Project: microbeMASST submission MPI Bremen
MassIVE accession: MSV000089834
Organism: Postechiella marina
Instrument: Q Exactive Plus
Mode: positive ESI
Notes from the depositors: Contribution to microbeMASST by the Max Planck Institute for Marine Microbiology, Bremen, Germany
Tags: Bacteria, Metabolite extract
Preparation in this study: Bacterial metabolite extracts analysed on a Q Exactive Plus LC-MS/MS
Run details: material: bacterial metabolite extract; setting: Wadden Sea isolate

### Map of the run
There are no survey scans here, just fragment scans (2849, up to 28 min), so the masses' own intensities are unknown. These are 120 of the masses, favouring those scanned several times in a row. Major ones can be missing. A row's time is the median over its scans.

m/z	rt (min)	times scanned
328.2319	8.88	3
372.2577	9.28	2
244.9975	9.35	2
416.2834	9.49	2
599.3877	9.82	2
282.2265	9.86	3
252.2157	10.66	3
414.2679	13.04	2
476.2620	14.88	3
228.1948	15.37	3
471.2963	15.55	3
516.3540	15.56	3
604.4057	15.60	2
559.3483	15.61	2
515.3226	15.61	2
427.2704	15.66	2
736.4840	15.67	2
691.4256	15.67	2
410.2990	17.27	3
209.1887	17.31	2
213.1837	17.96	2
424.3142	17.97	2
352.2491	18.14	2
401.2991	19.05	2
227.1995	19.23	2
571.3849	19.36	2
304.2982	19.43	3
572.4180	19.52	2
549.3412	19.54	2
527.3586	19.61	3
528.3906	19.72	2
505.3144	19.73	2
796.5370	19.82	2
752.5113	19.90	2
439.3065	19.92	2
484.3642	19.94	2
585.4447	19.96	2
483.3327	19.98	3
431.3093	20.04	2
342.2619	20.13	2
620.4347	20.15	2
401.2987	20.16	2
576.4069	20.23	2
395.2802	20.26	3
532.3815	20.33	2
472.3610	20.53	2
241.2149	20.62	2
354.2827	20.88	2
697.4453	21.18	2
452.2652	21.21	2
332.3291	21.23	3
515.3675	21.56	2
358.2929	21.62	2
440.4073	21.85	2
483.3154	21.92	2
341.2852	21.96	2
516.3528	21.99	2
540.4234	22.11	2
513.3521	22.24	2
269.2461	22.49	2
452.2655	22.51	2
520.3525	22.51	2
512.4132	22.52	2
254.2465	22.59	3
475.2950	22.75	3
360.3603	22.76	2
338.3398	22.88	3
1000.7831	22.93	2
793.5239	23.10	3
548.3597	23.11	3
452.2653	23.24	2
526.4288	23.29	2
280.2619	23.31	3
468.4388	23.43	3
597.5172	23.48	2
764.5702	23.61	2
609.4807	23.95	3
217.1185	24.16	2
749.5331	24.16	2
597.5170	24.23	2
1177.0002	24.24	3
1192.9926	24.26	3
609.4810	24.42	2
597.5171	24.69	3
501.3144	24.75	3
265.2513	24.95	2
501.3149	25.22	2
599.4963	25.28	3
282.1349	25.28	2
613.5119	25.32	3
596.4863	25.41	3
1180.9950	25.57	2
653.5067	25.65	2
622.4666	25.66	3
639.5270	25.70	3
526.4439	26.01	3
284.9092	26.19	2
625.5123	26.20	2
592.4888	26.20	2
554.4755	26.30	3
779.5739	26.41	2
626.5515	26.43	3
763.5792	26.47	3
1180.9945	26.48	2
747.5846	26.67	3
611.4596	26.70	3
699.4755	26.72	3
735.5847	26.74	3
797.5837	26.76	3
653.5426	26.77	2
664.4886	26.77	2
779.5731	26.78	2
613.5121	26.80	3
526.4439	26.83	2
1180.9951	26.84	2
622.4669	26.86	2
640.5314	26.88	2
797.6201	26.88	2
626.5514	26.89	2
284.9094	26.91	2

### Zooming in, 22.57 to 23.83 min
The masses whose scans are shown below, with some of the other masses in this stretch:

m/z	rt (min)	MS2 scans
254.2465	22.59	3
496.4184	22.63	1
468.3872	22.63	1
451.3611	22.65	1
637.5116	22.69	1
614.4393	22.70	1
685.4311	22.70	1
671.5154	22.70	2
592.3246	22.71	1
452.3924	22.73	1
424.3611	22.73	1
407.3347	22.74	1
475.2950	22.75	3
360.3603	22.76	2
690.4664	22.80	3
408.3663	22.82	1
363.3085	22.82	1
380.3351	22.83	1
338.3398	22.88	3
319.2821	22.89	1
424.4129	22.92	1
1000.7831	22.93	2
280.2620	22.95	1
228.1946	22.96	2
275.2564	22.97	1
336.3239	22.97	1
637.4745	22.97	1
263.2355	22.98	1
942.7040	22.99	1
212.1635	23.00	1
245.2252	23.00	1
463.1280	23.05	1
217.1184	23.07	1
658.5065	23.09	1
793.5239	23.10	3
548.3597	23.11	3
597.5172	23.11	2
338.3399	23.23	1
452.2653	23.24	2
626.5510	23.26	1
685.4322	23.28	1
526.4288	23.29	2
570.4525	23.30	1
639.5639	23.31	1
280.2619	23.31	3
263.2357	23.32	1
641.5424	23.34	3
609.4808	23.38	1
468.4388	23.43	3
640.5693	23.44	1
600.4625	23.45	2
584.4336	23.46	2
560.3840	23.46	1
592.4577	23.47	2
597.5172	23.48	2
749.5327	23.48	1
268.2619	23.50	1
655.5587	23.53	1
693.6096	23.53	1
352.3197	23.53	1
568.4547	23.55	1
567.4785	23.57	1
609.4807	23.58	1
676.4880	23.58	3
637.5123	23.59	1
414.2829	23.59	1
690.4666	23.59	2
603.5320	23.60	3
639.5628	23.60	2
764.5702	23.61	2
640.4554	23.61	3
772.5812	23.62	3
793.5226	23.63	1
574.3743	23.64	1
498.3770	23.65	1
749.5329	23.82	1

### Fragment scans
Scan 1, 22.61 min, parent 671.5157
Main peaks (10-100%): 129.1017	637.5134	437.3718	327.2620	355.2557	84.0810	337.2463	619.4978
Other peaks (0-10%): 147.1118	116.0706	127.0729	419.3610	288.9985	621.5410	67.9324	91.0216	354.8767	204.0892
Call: Fragments with one fitting formula: 116.0706 C5H10NO2+, 84.0810 C5H10N+.

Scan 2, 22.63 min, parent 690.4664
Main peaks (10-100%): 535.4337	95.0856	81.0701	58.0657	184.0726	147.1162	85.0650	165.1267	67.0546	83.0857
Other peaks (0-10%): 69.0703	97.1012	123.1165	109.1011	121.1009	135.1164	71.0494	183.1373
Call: C36H69NO9P+; most likely C36H68NO9P as [M+H]+. No structure assigned. Likely class: Glycerophospholipids.
Peak formulas, by exact mass:
- 58.0657 C3H8N+
- 67.0546 C5H7+
- 69.0703 C5H9+
- 71.0494 C4H7O+
- 81.0701 C6H9+
- 83.0857 C6H11+
- 85.0650 C5H9O+
- 95.0856 C7H11+
- 97.1012 C7H13+
- 109.1011 C8H13+
- 121.1009 C9H13+
- 123.1165 C9H15+
- 135.1164 C10H15+
- 147.1162 C11H15+
- 165.1267 C11H17O+
- 183.1373 C11H19O2+
- 184.0726 C5H15NO4P+
- 535.4337 C33H59O5+

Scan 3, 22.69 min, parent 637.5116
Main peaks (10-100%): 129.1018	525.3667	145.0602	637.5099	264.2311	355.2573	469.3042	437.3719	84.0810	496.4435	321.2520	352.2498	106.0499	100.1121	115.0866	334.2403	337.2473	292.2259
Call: C37H69N2O6+; most likely C37H68N2O6 as [M+H]+. No structure assigned.
Peak formulas, by exact mass:
- 84.0810 C5H10N+
- 100.1121 C6H14N+
- 106.0499 C3H8NO3+
- 115.0866 C5H11N2O+
- 129.1018 C6H13N2O+
- 145.0602 C5H9N2O3+
- 264.2311 C17H30NO+
- 292.2259 C18H30NO2+
- 321.2520 C19H33N2O2+
- 334.2403 C23H30N2+•
- 337.2473 C19H33N2O3+
- 355.2573 C19H35N2O4+
- 437.3719 C26H49N2O3+
- 637.5099 C37H69N2O6+ precursor

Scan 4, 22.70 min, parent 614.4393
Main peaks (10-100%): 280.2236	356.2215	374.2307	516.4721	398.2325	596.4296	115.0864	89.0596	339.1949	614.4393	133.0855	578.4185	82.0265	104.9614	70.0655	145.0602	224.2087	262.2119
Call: Ion formula probably C32H65NNaO6S+.
Chance of each structure for C32H65NO6S [M+Na]+:
- CC(C)CCCCCCCCCCCC(O)C(CS(=O)(=O)O)NC(=O)C(O)CCCCCCCCCCC(C)C (19%)
- other (81%)
Peak formulas, by exact mass:
- 70.0655 C4H8N+
- 82.0265 C2H5NNaO+
- 104.9614 H2NaO3S+
- 280.2236 C15H31NNaO2+
- 339.1949 C17H32NaO3S+
- 356.2215 C17H35NNaO3S+
- 398.2325 C19H37NNaO4S+
- 516.4721 C32H63NNaO2+ (H2O4S lost)
- 596.4296 C32H63NNaO5S+ (H2O lost)
- 614.4393 C32H65NNaO6S+ precursor

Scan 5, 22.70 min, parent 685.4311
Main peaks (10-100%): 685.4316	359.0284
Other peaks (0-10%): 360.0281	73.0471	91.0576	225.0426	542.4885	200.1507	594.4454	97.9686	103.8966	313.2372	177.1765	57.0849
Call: The ion is C42H63NaO4P+. This ion alone may not settle the call.

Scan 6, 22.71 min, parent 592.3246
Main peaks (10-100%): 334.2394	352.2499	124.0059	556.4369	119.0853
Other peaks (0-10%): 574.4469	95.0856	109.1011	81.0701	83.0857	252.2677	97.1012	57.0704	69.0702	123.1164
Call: Fragments with one fitting formula: 119.0853 C9H11+, 95.0856 C7H11+. Tentative formulas, best first: C32H50NO7S+ 0.11.

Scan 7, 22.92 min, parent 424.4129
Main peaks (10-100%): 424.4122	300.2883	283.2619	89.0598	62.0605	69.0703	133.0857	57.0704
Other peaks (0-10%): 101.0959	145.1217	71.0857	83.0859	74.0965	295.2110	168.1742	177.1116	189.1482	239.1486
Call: Ion formula probably C27H54NO2+.
Peak formulas, by exact mass:
- 57.0704 C4H9+
- 62.0605 C2H8NO+
- 69.0703 C5H9+
- 71.0857 C5H11+
- 83.0859 C6H11+
- 101.0959 C6H13O+
- 145.1217 C8H17O2+
- 283.2619 C18H35O2+
- 300.2883 C18H38NO2+
- 424.4122 C27H54NO2+ precursor

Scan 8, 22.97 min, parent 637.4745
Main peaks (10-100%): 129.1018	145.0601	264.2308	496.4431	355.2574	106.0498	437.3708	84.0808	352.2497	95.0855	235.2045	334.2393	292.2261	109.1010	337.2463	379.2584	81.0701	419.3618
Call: Tentatively CCCCCC=CCCCCCCCC(=O)OC(C=CCCCCCC)CCCCCCC(=O)NCC(=O)NC(CO)C(=O)O or a related isomer (C36H64N2O7, [M+H]+). This scan alone may not settle the call.
Chance of each structure for C36H64N2O7 [M+H]+:
- CCCCCC=CCCCCCCCC(=O)OC(C=CCCCCCC)CCCCCCC(=O)NCC(=O)NC(CO)C(=O)O (25%)
- other (75%)
Peak formulas, by exact mass:
- 81.0701 C6H9+
- 84.0808 C5H10N+
- 95.0855 C7H11+
- 106.0498 C3H8NO3+
- 109.1010 C8H13+
- 129.1018 C6H13N2O+
- 145.0601 C5H9N2O3+
- 235.2045 C16H27O+
- 264.2308 C17H30NO+
- 292.2261 C18H30NO2+
- 334.2393 C23H30N2+•
- 355.2574 C19H35N2O4+
- 379.2584 C21H35N2O4+
- 419.3618 C26H47N2O2+

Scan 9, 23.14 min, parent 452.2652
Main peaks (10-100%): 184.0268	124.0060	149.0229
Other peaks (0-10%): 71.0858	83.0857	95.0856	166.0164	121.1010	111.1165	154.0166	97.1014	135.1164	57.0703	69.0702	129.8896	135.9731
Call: Tentative formulas, best first: C21H42NO7S+ 0.83. If C21H42NO7S+: assigned product ions: 184.0268 C4H10NO5S+, 166.0164 C4H8NO4S+, 149.0229 C8H5O3+, 124.0060 C2H6NO3S+, 121.1010 C9H13+, 95.0856 C7H11+, 83.0857 C6H11+, 71.0858 C5H11+.

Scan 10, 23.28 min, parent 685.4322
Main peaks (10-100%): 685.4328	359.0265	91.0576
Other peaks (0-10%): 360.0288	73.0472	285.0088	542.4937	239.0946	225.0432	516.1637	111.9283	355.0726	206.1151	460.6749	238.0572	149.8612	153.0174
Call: The ion is C42H63NaO4P+. This ion alone may not settle the call.

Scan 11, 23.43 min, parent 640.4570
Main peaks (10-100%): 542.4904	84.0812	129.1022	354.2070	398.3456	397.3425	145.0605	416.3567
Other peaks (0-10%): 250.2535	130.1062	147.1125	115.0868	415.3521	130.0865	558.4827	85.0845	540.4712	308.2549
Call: Fragments with one fitting formula: 147.1125 C6H15N2O2+, 145.0605 C5H9N2O3+, 130.0865 C6H12NO2+, 129.1022 C6H13N2O+, 115.0868 C5H11N2O+, 84.0812 C5H10N+.

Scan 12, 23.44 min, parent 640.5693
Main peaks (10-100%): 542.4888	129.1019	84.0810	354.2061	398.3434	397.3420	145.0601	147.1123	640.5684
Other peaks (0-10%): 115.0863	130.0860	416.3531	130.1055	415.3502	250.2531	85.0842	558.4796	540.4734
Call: C38H75N2O5+; most likely C38H74N2O5 as [M+H]+. No structure assigned. Likely class: Carboxylic acids and derivatives. What was isolated is the M+1 isotope of that ion.

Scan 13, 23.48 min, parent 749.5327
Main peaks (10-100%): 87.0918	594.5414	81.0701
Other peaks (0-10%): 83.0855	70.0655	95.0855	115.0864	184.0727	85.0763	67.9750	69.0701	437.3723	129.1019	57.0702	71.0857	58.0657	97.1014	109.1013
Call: Fragments with one fitting formula: 115.0864 C5H11N2O+, 95.0855 C7H11+, 87.0918 C4H11N2+, 83.0855 C6H11+, 81.0701 C6H9+, 70.0655 C4H8N+.

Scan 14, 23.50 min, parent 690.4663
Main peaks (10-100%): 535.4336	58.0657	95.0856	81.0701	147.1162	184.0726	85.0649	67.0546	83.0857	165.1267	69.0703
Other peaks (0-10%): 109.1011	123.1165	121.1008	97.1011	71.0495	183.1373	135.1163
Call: C36H69NO9P+; most likely C36H68NO9P as [M+H]+. No structure assigned. Likely class: Glycerophospholipids.
Peak formulas, by exact mass:
- 58.0657 C3H8N+
- 67.0546 C5H7+
- 69.0703 C5H9+
- 71.0495 C4H7O+
- 81.0701 C6H9+
- 83.0857 C6H11+
- 85.0649 C5H9O+
- 95.0856 C7H11+
- 97.1011 C7H13+
- 109.1011 C8H13+
- 121.1008 C9H13+
- 123.1165 C9H15+
- 135.1163 C10H15+
- 147.1162 C11H15+
- 165.1267 C11H17O+
- 183.1373 C11H19O2+
- 184.0726 C5H15NO4P+
- 535.4336 C33H59O5+

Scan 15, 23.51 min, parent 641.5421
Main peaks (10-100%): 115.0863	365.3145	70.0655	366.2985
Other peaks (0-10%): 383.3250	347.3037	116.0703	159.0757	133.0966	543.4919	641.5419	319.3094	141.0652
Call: C37H73N2O6+; most likely C37H72N2O6 as [M+H]+. No structure assigned. Likely class: Carboxylic acids and derivatives.
Chance of each structure for C37H72N2O6 [M+H]+:
- CC(C)CCCCCCCCCCCC(CC(=O)NC(CCCN)C(=O)O)OC(=O)CC(O)CCCCCCCCCC(C)C (in silico) (12%)
- CC(C)CCCCCCCCCCCC(O)CC(=O)NC(CCCN)C(=O)OC(CCCCCCCCCC(C)C)CC(=O)O (in silico) (4%)
- other (84%)
Peak formulas, by exact mass:
- 70.0655 C4H8N+
- 115.0863 C5H11N2O+
- 116.0703 C5H10NO2+
- 133.0966 C5H13N2O2+
- 159.0757 C6H11N2O3+
- 347.3037 C22H39N2O+
- 365.3145 C22H41N2O2+
- 366.2985 C22H40NO3+
- 383.3250 C22H43N2O3+
- 641.5419 C37H73N2O6+ precursor

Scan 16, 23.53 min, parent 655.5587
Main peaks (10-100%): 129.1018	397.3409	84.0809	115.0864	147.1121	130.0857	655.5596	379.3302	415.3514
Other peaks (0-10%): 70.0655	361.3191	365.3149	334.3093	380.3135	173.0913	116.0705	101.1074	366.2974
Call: C38H75N2O6+; most likely C38H74N2O6 as [M+H]+. No structure assigned. Likely class: Carboxylic acids and derivatives.
Chance of each structure for C38H74N2O6 [M+H]+:
- CC(C)CCCCCCCCCCCC(CC(=O)NC(CCCCN)C(=O)O)OC(=O)CC(O)CCCCCCCCCC(C)C (in silico) (12%)
- CC(C)CCCCCCCCCCCC(O)CC(=O)NC(CCCCN)C(=O)OC(CCCCCCCCCC(C)C)CC(=O)O (in silico) (4%)
- other (84%)
Peak formulas, by exact mass:
- 70.0655 C4H8N+
- 84.0809 C5H10N+
- 101.1074 C5H13N2+
- 115.0864 C5H11N2O+
- 116.0705 C5H10NO2+
- 129.1018 C6H13N2O+
- 130.0857 C6H12NO2+
- 147.1121 C6H15N2O2+
- 173.0913 C7H13N2O3+
- 334.3093 C22H40NO+
- 365.3149 C22H41N2O2+
- 379.3302 C23H43N2O2+
- 397.3409 C23H45N2O3+
- 415.3514 C23H47N2O4+
- 655.5596 C38H75N2O6+ precursor

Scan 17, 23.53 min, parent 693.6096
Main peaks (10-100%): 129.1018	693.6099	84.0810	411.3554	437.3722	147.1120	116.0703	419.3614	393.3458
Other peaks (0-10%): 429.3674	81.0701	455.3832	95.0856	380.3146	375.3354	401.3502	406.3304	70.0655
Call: C42H81N2O5+; most likely C42H80N2O5 as [M+H]+. No structure assigned. Likely class: Carboxylic acids and derivatives.
Chance of each structure for C42H80N2O5 [M+H]+:
- CCCCCCCCC=CCCCCCCCC(=O)OC(CCCCCCCCCCCCCCC)CC(=O)NC(CCCCN)C(=O)O (in silico) (7%)
- CCCCCCCCCCCCCCCC(CC(=O)NC(CCCN)C(=O)O)OC(=O)CCCCCCCCCC1CC1CCCCCC (3%)
- other (90%)
Peak formulas, by exact mass:
- 70.0655 C4H8N+
- 81.0701 C6H9+
- 84.0810 C5H10N+
- 95.0856 C7H11+
- 116.0703 C5H10NO2+
- 129.1018 C6H13N2O+
- 147.1120 C6H15N2O2+
- 375.3354 C24H43N2O+
- 380.3146 C23H42NO3+
- 393.3458 C24H45N2O2+
- 406.3304 C25H44NO3+
- 419.3614 C26H47N2O2+
- 429.3674 C24H49N2O4+
- 437.3722 C26H49N2O3+
- 455.3832 C26H51N2O4+
- 693.6099 C42H81N2O5+ precursor

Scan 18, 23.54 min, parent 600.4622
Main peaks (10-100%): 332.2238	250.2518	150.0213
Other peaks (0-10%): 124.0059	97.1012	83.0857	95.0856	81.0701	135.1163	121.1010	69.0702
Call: The ion is C34H66NO5S+. Likely class: Fatty Acyls.
Chance of each structure:
- Flavocristamide A, CC(C)CCCCCCCCCC=CC(O)C(CS(=O)(=O)O)NC(=O)CC(O)CCCCCCCCCCCC(C)C as [M+H-H2O]+ (19%)
- CCCCCCCC=CCCCCCCCC(=O)NC(CS(=O)(=O)O)C(O)C=CCCCCCCCCCCCC as [M+H]+ (5%)
- other (76%)
Peak formulas, by exact mass:
- 150.0213 C4H8NO3S+
- 250.2518 C17H32N+
- 332.2238 C17H34NO3S+

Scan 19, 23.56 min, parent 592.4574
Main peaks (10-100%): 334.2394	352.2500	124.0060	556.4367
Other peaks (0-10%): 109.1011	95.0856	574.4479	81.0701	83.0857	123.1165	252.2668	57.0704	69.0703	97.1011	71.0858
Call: C32H66NO6S+; most likely C32H65NO6S as [M+H]+. No structure assigned. Likely class: Fatty Acyls.
Chance of each structure for C32H65NO6S [M+H]+:
- CC(C)CCCCCCCCCCCC(O)C(CS(=O)(=O)O)NC(=O)C(O)CCCCCCCCCCC(C)C (23%)
- CCCCCCCCCCCCCCC(O)C(CS(=O)(=O)O)NC(=O)C(O)CCCCCCCCCCCCC (3%)
- other (74%)
Peak formulas, by exact mass:
- 81.0701 C6H9+
- 83.0857 C6H11+
- 95.0856 C7H11+
- 109.1011 C8H13+
- 124.0060 C2H6NO3S+
- 334.2394 C17H36NO3S+
- 352.2500 C17H38NO4S+
- 556.4367 C32H62NO4S+ (2 H2O lost)
- 574.4479 C32H64NO5S+ (H2O lost)

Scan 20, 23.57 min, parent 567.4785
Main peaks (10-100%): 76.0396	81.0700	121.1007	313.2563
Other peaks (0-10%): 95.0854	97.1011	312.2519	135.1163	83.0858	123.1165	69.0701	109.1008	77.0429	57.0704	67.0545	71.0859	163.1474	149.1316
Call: Tentatively CCCCCC=CCCCCCCCC(=O)OC(CCCCCCCC)CCCCCCCC(=O)NCC(=O)O or a related isomer (C34H63NO5, [M+H]+). Likely class: Carboxylic acids and derivatives. What was isolated is the M+1 isotope of that ion.

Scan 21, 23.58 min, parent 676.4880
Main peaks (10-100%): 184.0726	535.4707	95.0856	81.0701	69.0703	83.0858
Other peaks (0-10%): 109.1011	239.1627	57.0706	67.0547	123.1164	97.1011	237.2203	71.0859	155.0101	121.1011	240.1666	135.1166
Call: The ion is C36H71NO8P+. Likely class: Glycerophospholipids.
Peak formulas, by exact mass:
- 57.0706 C4H9+
- 67.0547 C5H7+
- 69.0703 C5H9+
- 71.0859 C5H11+
- 81.0701 C6H9+
- 83.0858 C6H11+
- 95.0856 C7H11+
- 97.1011 C7H13+
- 109.1011 C8H13+
- 121.1011 C9H13+
- 123.1164 C9H15+
- 135.1166 C10H15+
- 155.0101 C3H8O5P+
- 184.0726 C5H15NO4P+
- 237.2203 C16H29O+
- 239.1627 C14H23O3+
- 535.4707 C34H63O4+

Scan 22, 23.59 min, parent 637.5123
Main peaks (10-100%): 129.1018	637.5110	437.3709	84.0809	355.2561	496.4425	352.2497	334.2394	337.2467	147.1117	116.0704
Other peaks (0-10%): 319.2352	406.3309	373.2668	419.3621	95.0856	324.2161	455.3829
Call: C37H69N2O6+; most likely C37H68N2O6 as [M+H]+. No structure assigned.
Peak formulas, by exact mass:
- 84.0809 C5H10N+
- 95.0856 C7H11+
- 116.0704 C5H10NO2+
- 129.1018 C6H13N2O+
- 147.1117 C6H15N2O2+
- 324.2161 C18H30NO4+
- 334.2394 C23H30N2+•
- 337.2467 C19H33N2O3+
- 406.3309 C25H44NO3+
- 419.3621 C26H47N2O2+
- 455.3829 C26H51N2O4+
- 637.5110 C37H69N2O6+ precursor

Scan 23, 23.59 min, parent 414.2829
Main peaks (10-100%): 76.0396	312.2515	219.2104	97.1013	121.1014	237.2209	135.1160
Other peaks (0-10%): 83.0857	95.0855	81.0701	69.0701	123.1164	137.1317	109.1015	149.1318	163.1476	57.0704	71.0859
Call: C22H40NO6+; most likely C22H39NO6 as [M+H]+. No structure assigned. Likely class: Carboxylic acids and derivatives.
Peak formulas, by exact mass:
- 69.0701 C5H9+
- 76.0396 C2H6NO2+
- 81.0701 C6H9+
- 83.0857 C6H11+
- 95.0855 C7H11+
- 97.1013 C7H13+
- 121.1014 C9H13+
- 123.1164 C9H15+
- 135.1160 C10H15+
- 219.2104 C16H27+
- 237.2209 C16H29O+
- 312.2515 C18H34NO3+

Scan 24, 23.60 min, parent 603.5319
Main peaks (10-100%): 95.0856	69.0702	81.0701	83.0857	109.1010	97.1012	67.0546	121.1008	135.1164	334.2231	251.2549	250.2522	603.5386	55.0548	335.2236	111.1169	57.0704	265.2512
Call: C39H71O4+; most likely C39H72O5 as [M+H-H2O]+. No structure assigned. Likely class: Glycerolipids.
Peak formulas, by exact mass:
- 55.0548 C4H7+
- 57.0704 C4H9+
- 67.0546 C5H7+
- 69.0702 C5H9+
- 81.0701 C6H9+
- 83.0857 C6H11+
- 95.0856 C7H11+
- 97.1012 C7H13+
- 109.1010 C8H13+
- 111.1169 C8H15+
- 121.1008 C9H13+
- 135.1164 C10H15+
- 265.2512 C18H33O+
- 603.5386 C39H71O4+ precursor

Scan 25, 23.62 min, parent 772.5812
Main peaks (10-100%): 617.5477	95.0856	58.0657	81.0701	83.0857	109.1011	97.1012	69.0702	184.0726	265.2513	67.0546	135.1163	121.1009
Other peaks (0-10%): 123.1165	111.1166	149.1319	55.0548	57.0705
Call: Lipid PE 38:2 (C43H82NO8P, [M+H]+); chains and positions are not fixed.
Peak formulas, by exact mass:
- 55.0548 C4H7+
- 57.0705 C4H9+
- 58.0657 C3H8N+
- 67.0546 C5H7+
- 69.0702 C5H9+
- 81.0701 C6H9+
- 83.0857 C6H11+
- 95.0856 C7H11+
- 97.1012 C7H13+
- 109.1011 C8H13+
- 111.1166 C8H15+
- 121.1009 C9H13+
- 123.1165 C9H15+
- 135.1163 C10H15+
- 149.1319 C11H17+
- 184.0726 C5H15NO4P+
- 265.2513 C18H33O+
- 617.5477 C40H73O4+

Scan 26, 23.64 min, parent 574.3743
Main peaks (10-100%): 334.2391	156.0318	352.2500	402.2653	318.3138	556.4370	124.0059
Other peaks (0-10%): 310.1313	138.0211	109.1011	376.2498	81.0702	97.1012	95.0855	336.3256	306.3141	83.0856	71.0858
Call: Fragments with one fitting formula: 109.1011 C8H13+, 81.0702 C6H9+. Tentative formulas, best first: C30H56NO7S+ 0.11.

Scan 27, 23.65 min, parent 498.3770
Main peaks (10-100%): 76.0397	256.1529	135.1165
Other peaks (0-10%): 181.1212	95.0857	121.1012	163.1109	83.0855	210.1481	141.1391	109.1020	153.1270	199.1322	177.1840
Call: The ion is C28H52NO6+.
Peak formulas, by exact mass:
- 76.0397 C2H6NO2+
- 83.0855 C6H11+
- 95.0857 C7H11+
- 121.1012 C9H13+
- 135.1165 C10H15+
- 153.1270 C10H17O+
- 163.1109 C11H15O+
- 181.1212 C11H17O2+
- 199.1322 C11H19O3+
- 210.1481 C12H20NO2+
- 256.1529 C13H22NO4+

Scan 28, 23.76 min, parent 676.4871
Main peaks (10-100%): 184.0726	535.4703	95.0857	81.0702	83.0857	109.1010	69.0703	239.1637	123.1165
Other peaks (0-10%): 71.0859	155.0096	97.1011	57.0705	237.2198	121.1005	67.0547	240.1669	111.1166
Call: The ion is C36H71NO8P+. Likely class: Glycerophospholipids.
Peak formulas, by exact mass:
- 57.0705 C4H9+
- 67.0547 C5H7+
- 69.0703 C5H9+
- 71.0859 C5H11+
- 81.0702 C6H9+
- 83.0857 C6H11+
- 95.0857 C7H11+
- 97.1011 C7H13+
- 109.1010 C8H13+
- 111.1166 C8H15+
- 121.1005 C9H13+
- 123.1165 C9H15+
- 155.0096 C3H8O5P+
- 184.0726 C5H15NO4P+
- 239.1637 C14H23O3+
- 535.4703 C34H63O4+

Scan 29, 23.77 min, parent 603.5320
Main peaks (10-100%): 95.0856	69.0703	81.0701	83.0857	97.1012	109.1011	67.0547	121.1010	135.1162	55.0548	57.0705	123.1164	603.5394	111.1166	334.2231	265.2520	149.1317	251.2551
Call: C39H71O4+; most likely C39H72O5 as [M+H-H2O]+. No structure assigned. Likely class: Glycerolipids.
Peak formulas, by exact mass:
- 55.0548 C4H7+
- 57.0705 C4H9+
- 67.0547 C5H7+
- 69.0703 C5H9+
- 81.0701 C6H9+
- 83.0857 C6H11+
- 95.0856 C7H11+
- 97.1012 C7H13+
- 109.1011 C8H13+
- 111.1166 C8H15+
- 121.1010 C9H13+
- 123.1164 C9H15+
- 135.1162 C10H15+
- 149.1317 C11H17+
- 265.2520 C18H33O+
- 603.5394 C39H71O4+ precursor

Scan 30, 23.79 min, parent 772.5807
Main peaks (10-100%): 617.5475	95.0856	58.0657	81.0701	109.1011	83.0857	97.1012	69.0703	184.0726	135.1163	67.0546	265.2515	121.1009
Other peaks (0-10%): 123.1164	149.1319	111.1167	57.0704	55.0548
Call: Lipid PE 38:2 (C43H82NO8P, [M+H]+); chains and positions are not fixed.
Peak formulas, by exact mass:
- 55.0548 C4H7+
- 57.0704 C4H9+
- 58.0657 C3H8N+
- 67.0546 C5H7+
- 69.0703 C5H9+
- 81.0701 C6H9+
- 83.0857 C6H11+
- 95.0856 C7H11+
- 97.1012 C7H13+
- 109.1011 C8H13+
- 111.1167 C8H15+
- 121.1009 C9H13+
- 123.1164 C9H15+
- 135.1163 C10H15+
- 149.1319 C11H17+
- 184.0726 C5H15NO4P+
- 265.2515 C18H33O+
- 617.5475 C40H73O4+

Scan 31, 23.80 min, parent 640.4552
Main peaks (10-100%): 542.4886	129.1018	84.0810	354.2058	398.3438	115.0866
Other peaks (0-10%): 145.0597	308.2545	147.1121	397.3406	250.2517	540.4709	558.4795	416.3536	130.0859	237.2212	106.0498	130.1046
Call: Tentatively CCCCCCCCCCCCC=CCCCCCCCCC(O)C(=O)NC(CS(=O)(=O)O)C(O)CCCCCCC or a related isomer (C34H67NO6S, [M+Na]+). Likely class: Fatty Acyls. This ion alone may not settle the call.
Peak formulas, by exact mass:
- 84.0810 C5H10N+
- 106.0498 C3H8NO3+
- 130.0859 C6H12NO2+
- 237.2212 C16H29O+
- 250.2517 C17H32N+
- 308.2545 C17H35NNaO2+
- 354.2058 C17H33NNaO3S+
- 398.3438 C24H48NOS+
- 416.3536 C24H50NO2S+
- 542.4886 C34H65NNaO2+ (H2O4S lost)

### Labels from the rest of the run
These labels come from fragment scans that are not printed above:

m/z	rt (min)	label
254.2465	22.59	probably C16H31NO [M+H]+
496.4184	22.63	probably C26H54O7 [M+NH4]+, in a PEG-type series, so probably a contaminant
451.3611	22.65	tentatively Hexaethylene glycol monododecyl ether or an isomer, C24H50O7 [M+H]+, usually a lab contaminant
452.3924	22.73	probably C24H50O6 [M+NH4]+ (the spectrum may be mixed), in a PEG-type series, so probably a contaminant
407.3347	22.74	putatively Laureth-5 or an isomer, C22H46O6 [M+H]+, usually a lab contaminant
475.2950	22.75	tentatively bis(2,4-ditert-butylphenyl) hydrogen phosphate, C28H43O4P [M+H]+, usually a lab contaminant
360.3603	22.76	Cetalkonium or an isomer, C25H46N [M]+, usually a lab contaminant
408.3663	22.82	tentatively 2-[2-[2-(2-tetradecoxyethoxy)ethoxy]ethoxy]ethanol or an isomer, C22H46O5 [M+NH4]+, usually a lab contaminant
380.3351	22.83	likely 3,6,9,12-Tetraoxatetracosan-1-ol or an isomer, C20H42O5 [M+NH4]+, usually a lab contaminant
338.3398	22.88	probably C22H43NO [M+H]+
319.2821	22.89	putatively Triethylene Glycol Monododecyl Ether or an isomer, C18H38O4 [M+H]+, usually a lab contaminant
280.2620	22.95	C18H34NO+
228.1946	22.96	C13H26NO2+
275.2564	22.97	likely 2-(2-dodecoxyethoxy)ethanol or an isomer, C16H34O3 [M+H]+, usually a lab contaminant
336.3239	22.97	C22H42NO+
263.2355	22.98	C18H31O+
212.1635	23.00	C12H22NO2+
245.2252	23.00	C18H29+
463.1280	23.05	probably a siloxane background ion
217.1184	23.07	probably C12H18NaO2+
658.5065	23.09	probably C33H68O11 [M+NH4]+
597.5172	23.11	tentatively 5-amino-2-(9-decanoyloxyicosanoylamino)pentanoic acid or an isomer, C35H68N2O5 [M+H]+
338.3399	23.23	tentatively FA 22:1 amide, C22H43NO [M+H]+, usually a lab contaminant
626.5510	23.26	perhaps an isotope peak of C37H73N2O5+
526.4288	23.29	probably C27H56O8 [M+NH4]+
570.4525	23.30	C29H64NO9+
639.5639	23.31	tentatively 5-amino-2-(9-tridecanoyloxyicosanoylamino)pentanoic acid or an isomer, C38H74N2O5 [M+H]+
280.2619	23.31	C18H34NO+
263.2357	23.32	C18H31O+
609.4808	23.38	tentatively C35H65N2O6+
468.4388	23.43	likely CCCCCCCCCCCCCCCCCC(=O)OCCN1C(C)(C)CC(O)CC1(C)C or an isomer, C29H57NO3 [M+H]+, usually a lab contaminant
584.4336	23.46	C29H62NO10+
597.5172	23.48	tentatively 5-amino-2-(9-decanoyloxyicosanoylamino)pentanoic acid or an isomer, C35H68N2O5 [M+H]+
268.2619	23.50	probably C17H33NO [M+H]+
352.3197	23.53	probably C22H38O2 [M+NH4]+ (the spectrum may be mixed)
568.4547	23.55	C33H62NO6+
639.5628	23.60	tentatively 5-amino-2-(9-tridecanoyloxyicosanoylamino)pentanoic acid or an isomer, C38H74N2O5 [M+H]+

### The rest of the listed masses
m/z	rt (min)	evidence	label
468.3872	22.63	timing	probably [M+NH4]+ of the molecule that gives 451.3611 (tentatively Hexaethylene glycol monododecyl ether or an isomer), usually a lab contaminant
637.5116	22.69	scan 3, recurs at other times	probably C37H68N2O6 [M+H]+ (perhaps background, or a peak's tail)
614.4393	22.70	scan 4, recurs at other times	tentatively C32H65NNaO6S+ (perhaps background, or a peak's tail)
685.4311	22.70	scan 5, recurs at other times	probably C42H63NaO4P+ (perhaps background, or a peak's tail)
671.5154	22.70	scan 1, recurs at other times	unlabelled (perhaps background, or a peak's tail)
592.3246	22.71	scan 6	unlabelled
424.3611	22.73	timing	probably [M+NH4]+ of the molecule that gives 407.3347 (putatively Laureth-5 or an isomer), usually a lab contaminant
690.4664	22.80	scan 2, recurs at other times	probably C36H68NO9P [M+H]+ (perhaps background, or a peak's tail)
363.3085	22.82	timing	probably [M+H]+ of the molecule that gives 380.3351 (likely 3,6,9,12-Tetraoxatetracosan-1-ol or an isomer), usually a lab contaminant
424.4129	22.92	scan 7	tentatively C27H54NO2+
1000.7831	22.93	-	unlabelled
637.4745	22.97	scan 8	tentatively CCCCCC=CCCCCCCCC(=O)OC(C=CCCCCCC)CCCCCCC(=O)NCC(=O)NC(CO)C(=O)O or an isomer, C36H64N2O7 [M+H]+
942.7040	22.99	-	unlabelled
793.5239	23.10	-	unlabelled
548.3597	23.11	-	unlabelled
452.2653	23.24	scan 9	unlabelled
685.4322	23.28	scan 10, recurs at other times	probably C42H63NaO4P+ (perhaps background, or a peak's tail)
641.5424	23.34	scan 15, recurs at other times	probably C37H72N2O6 [M+H]+ (perhaps background, or a peak's tail)
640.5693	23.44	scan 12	perhaps an isotope peak of C38H75N2O5+
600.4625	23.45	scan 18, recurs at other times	C34H66NO5S+ (perhaps background, or a peak's tail)
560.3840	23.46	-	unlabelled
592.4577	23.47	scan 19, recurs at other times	probably C32H65NO6S [M+H]+ (perhaps background, or a peak's tail)
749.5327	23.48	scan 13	unlabelled
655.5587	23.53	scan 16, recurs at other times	probably C38H74N2O6 [M+H]+ (perhaps background, or a peak's tail)
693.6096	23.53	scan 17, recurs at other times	probably C42H80N2O5 [M+H]+ (perhaps background, or a peak's tail)
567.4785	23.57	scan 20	perhaps an isotope peak of C34H64NO5+
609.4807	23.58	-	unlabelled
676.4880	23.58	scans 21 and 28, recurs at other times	C36H71NO8P+ (perhaps background, or a peak's tail)
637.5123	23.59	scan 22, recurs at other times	probably C37H68N2O6 [M+H]+ (perhaps background, or a peak's tail)
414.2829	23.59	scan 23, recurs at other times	probably C22H39NO6 [M+H]+ (perhaps background, or a peak's tail)
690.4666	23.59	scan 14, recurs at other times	probably C36H68NO9P [M+H]+ (perhaps background, or a peak's tail)
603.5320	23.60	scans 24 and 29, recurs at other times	probably C39H72O5 [M+H-H2O]+ (perhaps background, or a peak's tail)
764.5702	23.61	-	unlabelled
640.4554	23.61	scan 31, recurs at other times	tentatively CCCCCCCCCCCCC=CCCCCCCCCC(O)C(=O)NC(CS(=O)(=O)O)C(O)CCCCCCC or an isomer, C34H67NO6S [M+Na]+ (perhaps background, or a peak's tail)
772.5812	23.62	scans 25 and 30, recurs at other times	PE 38:2, C43H82NO8P [M+H]+ (perhaps background, or a peak's tail)
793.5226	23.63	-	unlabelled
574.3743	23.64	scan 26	unlabelled
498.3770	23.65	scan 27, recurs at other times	C28H52NO6+ (perhaps background, or a peak's tail)
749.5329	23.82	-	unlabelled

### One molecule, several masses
- At 22.65 min, 2 masses probably come from one molecule, tentatively Hexaethylene glycol monododecyl ether or an isomer (C24H50O7), usually a lab contaminant: 451.3611 [M+H]+ and 468.3872 [M+NH4]+.
- At 22.74 min, 2 masses probably come from one molecule, putatively Laureth-5 or an isomer (C22H46O6), usually a lab contaminant: 407.3347 [M+H]+ and 424.3611 [M+NH4]+.
- At 22.83 min, 2 masses probably come from one molecule, likely 3,6,9,12-Tetraoxatetracosan-1-ol or an isomer (C20H42O5), usually a lab contaminant: 380.3351 [M+NH4]+ and 363.3085 [M+H]+.